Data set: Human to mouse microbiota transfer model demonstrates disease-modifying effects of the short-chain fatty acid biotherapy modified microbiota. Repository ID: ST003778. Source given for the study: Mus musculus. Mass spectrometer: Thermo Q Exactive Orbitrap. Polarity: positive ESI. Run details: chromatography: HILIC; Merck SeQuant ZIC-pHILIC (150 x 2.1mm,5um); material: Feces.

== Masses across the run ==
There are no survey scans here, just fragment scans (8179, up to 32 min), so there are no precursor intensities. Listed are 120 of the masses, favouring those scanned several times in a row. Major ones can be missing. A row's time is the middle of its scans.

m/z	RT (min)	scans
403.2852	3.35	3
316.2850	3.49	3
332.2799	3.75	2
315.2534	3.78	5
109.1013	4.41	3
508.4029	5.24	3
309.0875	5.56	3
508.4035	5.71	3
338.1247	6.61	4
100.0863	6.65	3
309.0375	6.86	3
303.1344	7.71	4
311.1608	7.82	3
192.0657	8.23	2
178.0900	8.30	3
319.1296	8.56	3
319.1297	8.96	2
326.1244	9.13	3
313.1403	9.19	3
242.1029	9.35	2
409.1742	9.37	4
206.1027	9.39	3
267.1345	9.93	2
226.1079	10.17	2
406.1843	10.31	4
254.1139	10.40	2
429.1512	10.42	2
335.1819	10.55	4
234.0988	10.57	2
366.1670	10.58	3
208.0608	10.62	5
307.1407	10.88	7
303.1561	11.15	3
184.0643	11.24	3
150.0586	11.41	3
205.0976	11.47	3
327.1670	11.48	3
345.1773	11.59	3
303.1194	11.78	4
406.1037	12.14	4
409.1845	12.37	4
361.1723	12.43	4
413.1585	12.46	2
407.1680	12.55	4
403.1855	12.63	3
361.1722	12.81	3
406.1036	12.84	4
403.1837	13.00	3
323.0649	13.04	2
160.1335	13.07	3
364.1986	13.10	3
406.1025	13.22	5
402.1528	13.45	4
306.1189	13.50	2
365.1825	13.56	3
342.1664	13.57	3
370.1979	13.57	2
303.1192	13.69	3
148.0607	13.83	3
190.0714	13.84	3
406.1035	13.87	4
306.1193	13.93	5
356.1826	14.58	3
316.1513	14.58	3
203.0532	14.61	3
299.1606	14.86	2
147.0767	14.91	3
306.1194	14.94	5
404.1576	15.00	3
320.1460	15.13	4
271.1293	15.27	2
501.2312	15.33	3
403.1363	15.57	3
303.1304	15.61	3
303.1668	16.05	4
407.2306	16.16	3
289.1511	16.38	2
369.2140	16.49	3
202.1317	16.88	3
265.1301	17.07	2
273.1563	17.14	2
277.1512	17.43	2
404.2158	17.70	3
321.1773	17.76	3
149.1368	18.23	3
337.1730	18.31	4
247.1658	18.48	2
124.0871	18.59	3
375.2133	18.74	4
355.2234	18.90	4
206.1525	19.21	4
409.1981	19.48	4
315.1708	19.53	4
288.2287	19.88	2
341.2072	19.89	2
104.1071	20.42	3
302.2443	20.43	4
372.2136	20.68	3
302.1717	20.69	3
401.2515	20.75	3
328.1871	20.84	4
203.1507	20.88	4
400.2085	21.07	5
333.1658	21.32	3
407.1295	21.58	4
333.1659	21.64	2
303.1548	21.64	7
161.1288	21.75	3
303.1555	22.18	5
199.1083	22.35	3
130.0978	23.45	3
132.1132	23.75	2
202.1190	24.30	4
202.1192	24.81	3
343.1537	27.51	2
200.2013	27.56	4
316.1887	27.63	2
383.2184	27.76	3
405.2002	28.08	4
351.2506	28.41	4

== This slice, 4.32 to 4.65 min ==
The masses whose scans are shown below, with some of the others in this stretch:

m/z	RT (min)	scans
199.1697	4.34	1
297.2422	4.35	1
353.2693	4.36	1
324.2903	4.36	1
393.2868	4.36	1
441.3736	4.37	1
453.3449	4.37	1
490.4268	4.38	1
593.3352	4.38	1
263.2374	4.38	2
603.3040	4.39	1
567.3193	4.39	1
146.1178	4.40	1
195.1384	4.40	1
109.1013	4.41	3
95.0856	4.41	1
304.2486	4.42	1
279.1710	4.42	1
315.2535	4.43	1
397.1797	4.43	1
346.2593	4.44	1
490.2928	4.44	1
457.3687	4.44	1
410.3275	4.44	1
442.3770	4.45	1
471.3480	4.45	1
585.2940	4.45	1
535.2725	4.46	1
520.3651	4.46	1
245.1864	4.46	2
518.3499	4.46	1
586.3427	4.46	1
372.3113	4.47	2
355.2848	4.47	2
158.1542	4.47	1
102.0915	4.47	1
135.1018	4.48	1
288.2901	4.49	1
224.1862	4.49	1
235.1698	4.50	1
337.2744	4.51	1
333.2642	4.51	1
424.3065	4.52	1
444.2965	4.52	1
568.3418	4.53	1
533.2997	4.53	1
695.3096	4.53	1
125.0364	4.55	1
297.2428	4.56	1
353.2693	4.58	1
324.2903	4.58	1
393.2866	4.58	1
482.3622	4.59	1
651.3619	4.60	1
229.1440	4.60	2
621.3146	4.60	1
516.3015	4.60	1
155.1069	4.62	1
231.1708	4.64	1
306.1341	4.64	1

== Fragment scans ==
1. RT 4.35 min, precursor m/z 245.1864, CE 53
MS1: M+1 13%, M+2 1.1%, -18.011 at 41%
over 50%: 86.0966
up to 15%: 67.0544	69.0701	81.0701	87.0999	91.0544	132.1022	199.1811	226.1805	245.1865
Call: Assigned ions: 132.1022 C6H14NO2+, 86.0966 C5H12N+. C12H25N2O3+; most likely C12H24N2O3 as [M+H]+. No structure assigned. (p = 0.98). Class: Carboxylic acids and derivatives.
Candidates for C12H24N2O3 [M+H]+, with the chance of each: Isoleucylisoleucine, CCC(C)C(N)C(=O)NC(C(=O)O)C(C)CC (6%) | Leucylleucine, CC(C)CC(N)C(=O)NC(CC(C)C)C(=O)O (5%) | H-Leu-Ile-OH, CCC(C)C(NC(=O)C(N)CC(C)C)C(=O)O (5%) | H-Ile-Leu-OH, CCC(C)C(N)C(=O)NC(CC(C)C)C(=O)O (4%) | not listed (80%)

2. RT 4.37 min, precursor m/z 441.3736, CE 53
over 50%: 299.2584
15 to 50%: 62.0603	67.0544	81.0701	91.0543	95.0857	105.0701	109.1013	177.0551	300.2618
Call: Assigned product ions: 95.0857 C7H11+, 81.0701 C6H9+. Tentative composition C30H49O2+. (p = 0.78) The spectrum may be mixed.

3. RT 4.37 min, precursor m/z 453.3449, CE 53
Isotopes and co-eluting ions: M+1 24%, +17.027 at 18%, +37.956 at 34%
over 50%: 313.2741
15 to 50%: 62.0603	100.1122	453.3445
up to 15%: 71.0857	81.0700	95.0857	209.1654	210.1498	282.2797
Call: Assigned ions: 313.2741 C19H37O3+, 100.1122 C6H14N+, 62.0603 C2H8NO+. C24H45N4O4+; most likely C24H44N4O4 as [M+H]+. No structure assigned. (p = 0.71).
Candidates for C24H44N4O4 [M+H]+, with the chance of each: O=C1CCCCC(=O)NCCCCCCNC(=O)CCCCC(=O)NCCCCCCN1 (18%) | not listed (82%)

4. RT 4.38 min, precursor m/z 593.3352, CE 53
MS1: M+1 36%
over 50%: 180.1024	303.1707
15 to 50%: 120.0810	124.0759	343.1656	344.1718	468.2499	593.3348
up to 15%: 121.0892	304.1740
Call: Assigned product ions: 303.1707 C17H23N2O3+, 180.1024 C10H14NO2+. [M+H]+ of C33H44N4O6; a weak lead is Urobilinogen, CCC1=C(C)C(Cc2[nH]c(Cc3[nH]c(CC4NC(=O)C(C)=C4CC)c(C)c3CCC(=O)O)c(CCC(=O)O)c2C)NC1=O or something close to it. (p = 0.51). Class: Tetrapyrroles and derivatives.
Candidates for C33H44N4O6 [M+H]+, with the chance of each: Urobilinogen, CCC1=C(C)C(Cc2[nH]c(Cc3[nH]c(CC4NC(=O)C(C)=C4CC)c(C)c3CCC(=O)O)c(CCC(=O)O)c2C)NC1=O (39%) | CCC1=C(C)C(Cc2[nH]c(Cc3[nH]c(CC4NC(=O)C(CC)=C4C)c(C)c3CCC(=O)O)c(CCC(=O)O)c2C)NC1=O (6%) | not listed (55%)

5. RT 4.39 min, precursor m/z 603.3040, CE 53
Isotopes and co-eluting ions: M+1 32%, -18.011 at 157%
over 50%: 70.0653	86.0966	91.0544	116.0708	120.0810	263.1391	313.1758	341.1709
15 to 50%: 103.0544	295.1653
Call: Tentative composition C30H43N4O9+. This ion alone may not settle the call. (p = 0.74)

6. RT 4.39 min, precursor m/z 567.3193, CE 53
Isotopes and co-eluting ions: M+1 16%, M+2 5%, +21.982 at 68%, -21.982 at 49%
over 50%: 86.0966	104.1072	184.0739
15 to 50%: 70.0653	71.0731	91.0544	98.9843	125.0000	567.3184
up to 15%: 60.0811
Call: By mass alone: 104.1072 C5H14NO+, 91.0544 C7H7+, 86.0966 C5H12N+, 70.0653 C4H8N+, 60.0811 C3H10N+. Possible markers: 104.1072 (choline), 91.0544 (benzyl or tropylium), 70.0653 (proline immonium).

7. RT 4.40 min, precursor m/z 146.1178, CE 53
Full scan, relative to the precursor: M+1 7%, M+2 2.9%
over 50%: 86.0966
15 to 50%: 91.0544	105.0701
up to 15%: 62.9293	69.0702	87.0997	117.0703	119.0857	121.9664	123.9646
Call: Peaks explained: 86.0966 C5H12N+, 69.0702 C5H9+. The ion is C7H16NO2+. (p = 0.97)

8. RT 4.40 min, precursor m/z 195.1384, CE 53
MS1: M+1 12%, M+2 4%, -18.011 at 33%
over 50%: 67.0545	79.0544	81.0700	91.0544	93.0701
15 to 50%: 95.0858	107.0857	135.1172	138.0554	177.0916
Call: Fragment formulas: 93.0701 C7H9+, 91.0544 C7H7+, 81.0700 C6H9+, 67.0545 C5H7+. The ion is C12H19O2+. (p = 1.00)

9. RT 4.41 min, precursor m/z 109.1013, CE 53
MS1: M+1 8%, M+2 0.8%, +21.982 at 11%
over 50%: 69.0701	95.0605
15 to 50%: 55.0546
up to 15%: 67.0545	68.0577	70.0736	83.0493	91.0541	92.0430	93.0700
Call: Assigned ions: 93.0700 C7H9+, 69.0701 C5H9+, 67.0545 C5H7+, 55.0546 C4H7+. The ion is C8H13+. (p = 0.99)

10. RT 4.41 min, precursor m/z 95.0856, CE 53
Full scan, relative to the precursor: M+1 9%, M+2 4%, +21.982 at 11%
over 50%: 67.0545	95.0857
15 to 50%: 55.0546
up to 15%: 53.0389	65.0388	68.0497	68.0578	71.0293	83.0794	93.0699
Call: Peaks explained: 67.0545 C5H7+, 65.0388 C5H5+, 55.0546 C4H7+. The ion is C7H11+. May be an in-source fragment. (p = 1.00)

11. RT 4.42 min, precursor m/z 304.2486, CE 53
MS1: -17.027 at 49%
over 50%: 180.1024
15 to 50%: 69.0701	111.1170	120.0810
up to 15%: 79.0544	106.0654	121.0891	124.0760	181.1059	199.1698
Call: Tentative composition C16H34NO4+. The call may need more than this one scan. (p = 0.84).
Candidates for C16H30O4 [M+NH4]+, with the chance of each: 2,2,4-Trimethyl-1,3-pentadienol diisobutyrate, CC(C)C(=O)OCC(C)(C)C(OC(=O)C(C)C)C(C)C (12%) | not listed (88%)

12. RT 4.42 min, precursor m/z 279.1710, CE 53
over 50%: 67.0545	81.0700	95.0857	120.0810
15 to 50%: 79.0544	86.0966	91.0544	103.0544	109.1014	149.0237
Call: Formula candidates: C15H23N2O3+ 0.86. The first would be C15H22N2O3 as [M+H]+. Assuming C15H23N2O3+: fragment formulas: 120.0810 C8H10N+, 95.0857 C7H11+, 81.0700 C6H9+, 67.0545 C5H7+. The spectrum may be mixed.

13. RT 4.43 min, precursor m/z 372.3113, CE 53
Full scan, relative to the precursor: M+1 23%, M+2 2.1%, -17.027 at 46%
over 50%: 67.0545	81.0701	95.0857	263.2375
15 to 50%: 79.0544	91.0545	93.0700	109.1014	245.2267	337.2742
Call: Peaks explained: 263.2375 C18H31O+, 95.0857 C7H11+, 81.0701 C6H9+, 67.0545 C5H7+. Tentatively the lipid MG 18:2 (C21H38O4, [M+NH4]+). (p = 0.51)

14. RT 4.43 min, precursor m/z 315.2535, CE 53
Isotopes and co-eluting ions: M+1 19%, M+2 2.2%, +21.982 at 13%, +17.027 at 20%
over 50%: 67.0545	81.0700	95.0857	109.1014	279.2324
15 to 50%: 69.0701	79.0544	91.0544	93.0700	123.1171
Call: Mass differences fit 2 H2O to 279.2324. By mass alone: 109.1014 C8H13+, 95.0857 C7H11+, 81.0700 C6H9+, 79.0544 C6H7+, 67.0545 C5H7+.

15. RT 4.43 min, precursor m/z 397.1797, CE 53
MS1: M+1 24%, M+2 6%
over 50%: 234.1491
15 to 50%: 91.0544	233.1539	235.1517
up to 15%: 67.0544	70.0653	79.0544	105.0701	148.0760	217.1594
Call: Formula candidates: C19H29N2O5S+ 0.83. Assuming C19H29N2O5S+: assigned ions: 234.1491 C14H20NO2+, 233.1539 C15H21O2+, 91.0544 C7H7+, 79.0544 C6H7+.

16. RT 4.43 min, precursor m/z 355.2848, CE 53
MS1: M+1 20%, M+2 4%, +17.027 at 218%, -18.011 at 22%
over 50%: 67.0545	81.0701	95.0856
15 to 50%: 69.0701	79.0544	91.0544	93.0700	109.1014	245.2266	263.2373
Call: [M+H]+ of C21H38O4. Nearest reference: MG 18:2; the fit is partial. (monoacylglycerol)

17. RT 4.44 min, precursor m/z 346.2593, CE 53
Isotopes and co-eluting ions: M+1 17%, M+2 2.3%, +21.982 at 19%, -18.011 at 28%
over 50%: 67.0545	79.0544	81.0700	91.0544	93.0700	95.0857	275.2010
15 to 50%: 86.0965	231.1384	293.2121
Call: Assigned product ions: 91.0544 C7H7+, 81.0700 C6H9+, 79.0544 C6H7+, 67.0545 C5H7+. Tentative composition C18H36NO5+. (p = 0.81)

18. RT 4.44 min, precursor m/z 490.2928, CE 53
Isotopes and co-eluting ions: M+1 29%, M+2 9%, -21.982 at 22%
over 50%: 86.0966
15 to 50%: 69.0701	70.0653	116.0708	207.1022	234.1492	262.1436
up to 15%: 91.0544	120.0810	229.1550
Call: Fragment formulas: 262.1436 C15H20NO3+, 234.1492 C14H20NO2+, 207.1022 C12H15O3+, 116.0708 C5H10NO2+, 86.0966 C5H12N+, 70.0653 C4H8N+. C26H40N3O6+; most likely C26H39N3O6 as [M+H]+. No structure assigned. (p = 0.80) Class: Carboxylic acids and derivatives.

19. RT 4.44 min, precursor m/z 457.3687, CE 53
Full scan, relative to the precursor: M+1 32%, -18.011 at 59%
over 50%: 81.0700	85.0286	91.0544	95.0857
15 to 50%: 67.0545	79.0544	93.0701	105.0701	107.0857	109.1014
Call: Assigned product ions: 95.0857 C7H11+, 91.0544 C7H7+, 85.0286 C4H5O2+, 81.0700 C6H9+. Precursor ion composition C30H49O3+; no structure assigned.

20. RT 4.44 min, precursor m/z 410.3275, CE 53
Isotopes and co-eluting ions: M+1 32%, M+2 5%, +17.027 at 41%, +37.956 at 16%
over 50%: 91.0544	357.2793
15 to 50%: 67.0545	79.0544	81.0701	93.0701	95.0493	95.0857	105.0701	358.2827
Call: Fragment formulas: 357.2793 C24H37O2+, 105.0701 C8H9+, 91.0544 C7H7+, 81.0701 C6H9+, 79.0544 C6H7+, 67.0545 C5H7+. Tentative composition C24H44NO4+. (p = 0.83)

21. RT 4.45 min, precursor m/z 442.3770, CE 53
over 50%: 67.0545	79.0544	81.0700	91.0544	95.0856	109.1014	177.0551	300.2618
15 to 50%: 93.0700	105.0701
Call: By mass alone: 95.0856 C7H11+, 91.0544 C7H7+, 81.0700 C6H9+, 79.0544 C6H7+, 67.0545 C5H7+. Possible markers: 91.0544 (benzyl or tropylium). The spectrum may be mixed.

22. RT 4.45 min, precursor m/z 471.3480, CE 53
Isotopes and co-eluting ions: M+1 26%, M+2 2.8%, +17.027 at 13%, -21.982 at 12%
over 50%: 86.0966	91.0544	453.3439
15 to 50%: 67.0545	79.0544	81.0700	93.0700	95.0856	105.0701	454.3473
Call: By mass alone: 95.0856 C7H11+, 91.0544 C7H7+, 86.0966 C5H12N+, 81.0700 C6H9+, 79.0544 C6H7+. Possible markers: 91.0544 (benzyl or tropylium), 86.0966 (leucine or isoleucine immonium).

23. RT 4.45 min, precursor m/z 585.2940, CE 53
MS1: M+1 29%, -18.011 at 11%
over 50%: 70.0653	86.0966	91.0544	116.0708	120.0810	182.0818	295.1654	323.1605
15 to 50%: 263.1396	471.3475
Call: By mass alone: 120.0810 C8H10N+, 116.0708 C5H10NO2+, 91.0544 C7H7+, 86.0966 C5H12N+, 70.0653 C4H8N+. Possible markers: 120.0810 (phenylalanine immonium), 91.0544 (benzyl or tropylium), 70.0653 (proline immonium).

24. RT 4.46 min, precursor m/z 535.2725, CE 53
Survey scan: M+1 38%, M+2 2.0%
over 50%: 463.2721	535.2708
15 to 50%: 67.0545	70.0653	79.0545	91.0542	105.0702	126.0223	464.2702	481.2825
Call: Tentative composition C21H39N6O10+. The call may need more than this one scan. (p = 0.66)

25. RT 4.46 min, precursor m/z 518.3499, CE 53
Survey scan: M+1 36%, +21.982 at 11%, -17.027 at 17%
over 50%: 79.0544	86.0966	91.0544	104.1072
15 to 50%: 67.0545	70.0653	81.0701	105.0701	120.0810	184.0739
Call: Formula candidates: C30H48NO6+ 0.22. By mass alone: 105.0701 C8H9+, 104.1072 C5H14NO+, 91.0544 C7H7+, 86.0966 C5H12N+, 79.0544 C6H7+. Possible markers: 104.1072 (choline), 91.0544 (benzyl or tropylium).

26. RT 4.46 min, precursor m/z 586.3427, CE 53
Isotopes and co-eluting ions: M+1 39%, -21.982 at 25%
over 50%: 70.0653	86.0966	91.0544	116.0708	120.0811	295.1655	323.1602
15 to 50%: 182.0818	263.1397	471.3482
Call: By mass alone: 120.0811 C8H10N+, 116.0708 C5H10NO2+, 91.0544 C7H7+, 86.0966 C5H12N+, 70.0653 C4H8N+. Possible markers: 120.0811 (phenylalanine immonium), 91.0544 (benzyl or tropylium), 86.0966 (leucine or isoleucine immonium).

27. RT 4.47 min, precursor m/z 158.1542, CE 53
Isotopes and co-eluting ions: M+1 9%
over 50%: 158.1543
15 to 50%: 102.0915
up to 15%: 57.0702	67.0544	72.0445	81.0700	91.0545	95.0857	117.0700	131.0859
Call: Fragments: 102.0915 C5H12NO+, 81.0700 C6H9+, 72.0445 C3H6NO+, 57.0702 C4H9+. The ion is C9H20NO+. (p = 0.99)

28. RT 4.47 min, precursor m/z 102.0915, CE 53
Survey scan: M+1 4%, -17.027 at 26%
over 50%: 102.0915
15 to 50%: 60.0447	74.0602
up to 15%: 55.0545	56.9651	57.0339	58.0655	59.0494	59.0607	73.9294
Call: Fragments: 74.0602 C3H8NO+, 60.0447 C2H6NO+. The ion is C5H12NO+. (p = 1.00)

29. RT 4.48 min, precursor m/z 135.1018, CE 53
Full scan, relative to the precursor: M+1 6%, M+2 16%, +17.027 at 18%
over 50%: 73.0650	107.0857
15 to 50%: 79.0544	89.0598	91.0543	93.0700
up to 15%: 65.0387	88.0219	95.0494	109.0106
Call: Fragments: 89.0598 C4H9O2+, 73.0650 C4H9O+, 65.0387 C5H5+. Likely 2-(2-Ethoxyethoxy)ethanol, CCOCCOCCO (C6H14O3, [M+H]+).

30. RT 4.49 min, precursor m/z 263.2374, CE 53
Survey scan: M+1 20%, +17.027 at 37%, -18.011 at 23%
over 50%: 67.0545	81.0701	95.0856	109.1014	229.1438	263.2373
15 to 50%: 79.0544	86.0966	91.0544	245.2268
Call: Precursor ion composition C18H31O+; no structure assigned.

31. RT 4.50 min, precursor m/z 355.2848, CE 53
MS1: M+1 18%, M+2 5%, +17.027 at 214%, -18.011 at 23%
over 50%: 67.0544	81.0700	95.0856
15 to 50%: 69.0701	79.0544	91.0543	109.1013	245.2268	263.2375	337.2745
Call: Assigned product ions: 95.0856 C7H11+, 81.0700 C6H9+, 67.0544 C5H7+. C21H39O4+; most likely C21H38O4 as [M+H]+. No structure assigned. (p = 0.96)

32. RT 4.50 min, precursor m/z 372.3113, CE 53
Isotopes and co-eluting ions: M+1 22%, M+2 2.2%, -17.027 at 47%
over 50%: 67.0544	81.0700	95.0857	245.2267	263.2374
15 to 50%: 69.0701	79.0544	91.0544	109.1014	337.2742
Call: Fragments: 337.2742 C21H37O3+, 263.2374 C18H31O+, 245.2267 C18H29+, 95.0857 C7H11+, 81.0700 C6H9+, 67.0544 C5H7+. The ion is C21H42NO4+. (p = 1.00)

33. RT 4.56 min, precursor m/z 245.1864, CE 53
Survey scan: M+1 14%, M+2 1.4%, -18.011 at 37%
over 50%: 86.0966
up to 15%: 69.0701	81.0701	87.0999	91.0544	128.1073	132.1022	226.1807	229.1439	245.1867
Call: Peaks explained: 86.0966 C5H12N+, 69.0701 C5H9+. C12H25N2O3+; most likely C12H24N2O3 as [M+H]+. No structure assigned. (p = 0.97). Class: Carboxylic acids and derivatives.
Candidates for C12H24N2O3 [M+H]+, with the chance of each: Isoleucylisoleucine, CCC(C)C(N)C(=O)NC(C(=O)O)C(C)CC (6%) | Leucylleucine, CC(C)CC(N)C(=O)NC(CC(C)C)C(=O)O (5%) | H-Leu-Ile-OH, CCC(C)C(NC(=O)C(N)CC(C)C)C(=O)O (5%) | H-Ile-Leu-OH, CCC(C)C(N)C(=O)NC(CC(C)C)C(=O)O (4%) | not listed (80%)

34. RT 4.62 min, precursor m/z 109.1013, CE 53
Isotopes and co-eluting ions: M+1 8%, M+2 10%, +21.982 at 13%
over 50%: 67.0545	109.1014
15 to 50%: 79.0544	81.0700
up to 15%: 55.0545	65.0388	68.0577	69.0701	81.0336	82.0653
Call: Assigned ions: 81.0700 C6H9+, 79.0544 C6H7+, 67.0545 C5H7+. The ion is C8H13+. (p = 1.00)

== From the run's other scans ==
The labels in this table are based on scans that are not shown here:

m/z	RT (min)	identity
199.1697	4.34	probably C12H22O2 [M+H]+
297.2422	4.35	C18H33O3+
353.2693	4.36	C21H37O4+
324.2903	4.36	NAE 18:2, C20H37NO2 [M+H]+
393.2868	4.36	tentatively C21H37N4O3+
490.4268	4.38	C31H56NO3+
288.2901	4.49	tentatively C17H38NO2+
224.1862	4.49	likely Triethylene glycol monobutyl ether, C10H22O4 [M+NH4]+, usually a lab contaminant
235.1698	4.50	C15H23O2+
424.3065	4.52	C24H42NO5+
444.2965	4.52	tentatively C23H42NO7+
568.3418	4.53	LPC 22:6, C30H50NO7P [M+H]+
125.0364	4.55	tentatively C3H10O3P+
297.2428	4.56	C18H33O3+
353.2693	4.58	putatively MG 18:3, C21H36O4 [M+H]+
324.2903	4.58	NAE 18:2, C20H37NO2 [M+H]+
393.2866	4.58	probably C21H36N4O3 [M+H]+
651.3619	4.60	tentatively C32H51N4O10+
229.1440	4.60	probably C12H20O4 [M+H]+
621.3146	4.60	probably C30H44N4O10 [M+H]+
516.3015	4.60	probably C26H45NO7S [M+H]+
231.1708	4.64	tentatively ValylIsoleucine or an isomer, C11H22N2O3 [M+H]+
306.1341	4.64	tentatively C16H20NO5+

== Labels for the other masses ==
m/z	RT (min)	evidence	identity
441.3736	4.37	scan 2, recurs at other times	tentatively C30H49O2+ (the spectrum may be mixed) (perhaps background, or a peak's tail)
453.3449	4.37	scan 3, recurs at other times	probably C24H44N4O4 [M+H]+ (perhaps background, or a peak's tail)
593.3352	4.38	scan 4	tentatively Urobilinogen or an isomer, C33H44N4O6 [M+H]+
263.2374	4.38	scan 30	C18H31O+
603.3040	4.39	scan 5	tentatively C30H43N4O9+
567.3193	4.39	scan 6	unknown
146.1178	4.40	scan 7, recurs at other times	C7H16NO2+ (perhaps background, or a peak's tail)
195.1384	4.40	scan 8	C12H19O2+
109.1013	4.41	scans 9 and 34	C8H13+
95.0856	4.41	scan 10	C7H11+
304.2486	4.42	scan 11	tentatively C16H34NO4+
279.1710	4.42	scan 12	unknown
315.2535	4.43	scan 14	unknown
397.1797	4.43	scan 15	unknown
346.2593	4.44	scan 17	tentatively C18H36NO5+
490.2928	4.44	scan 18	probably C26H39N3O6 [M+H]+
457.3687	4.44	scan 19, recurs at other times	C30H49O3+ (perhaps background, or a peak's tail)
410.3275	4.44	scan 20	tentatively C24H44NO4+
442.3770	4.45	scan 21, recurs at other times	unknown (perhaps background, or a peak's tail)
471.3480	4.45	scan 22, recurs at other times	unknown (perhaps background, or a peak's tail)
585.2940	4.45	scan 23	unknown
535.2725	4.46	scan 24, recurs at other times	tentatively C21H39N6O10+ (perhaps background, or a peak's tail)
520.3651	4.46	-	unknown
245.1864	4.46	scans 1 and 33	probably C12H24N2O3 [M+H]+
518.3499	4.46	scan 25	unknown
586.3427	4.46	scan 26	unknown
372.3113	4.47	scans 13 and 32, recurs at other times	tentatively MG 18:2, C21H38O4 [M+NH4]+ (perhaps background, or a peak's tail)
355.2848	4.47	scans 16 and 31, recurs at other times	tentatively MG 18:2 or an isomer, C21H38O4 [M+H]+ (perhaps background, or a peak's tail)
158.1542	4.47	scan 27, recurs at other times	C9H20NO+ (perhaps background, or a peak's tail)
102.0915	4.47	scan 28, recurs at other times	C5H12NO+ (perhaps background, or a peak's tail)
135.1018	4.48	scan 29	likely 2-(2-Ethoxyethoxy)ethanol, C6H14O3 [M+H]+, usually a lab contaminant
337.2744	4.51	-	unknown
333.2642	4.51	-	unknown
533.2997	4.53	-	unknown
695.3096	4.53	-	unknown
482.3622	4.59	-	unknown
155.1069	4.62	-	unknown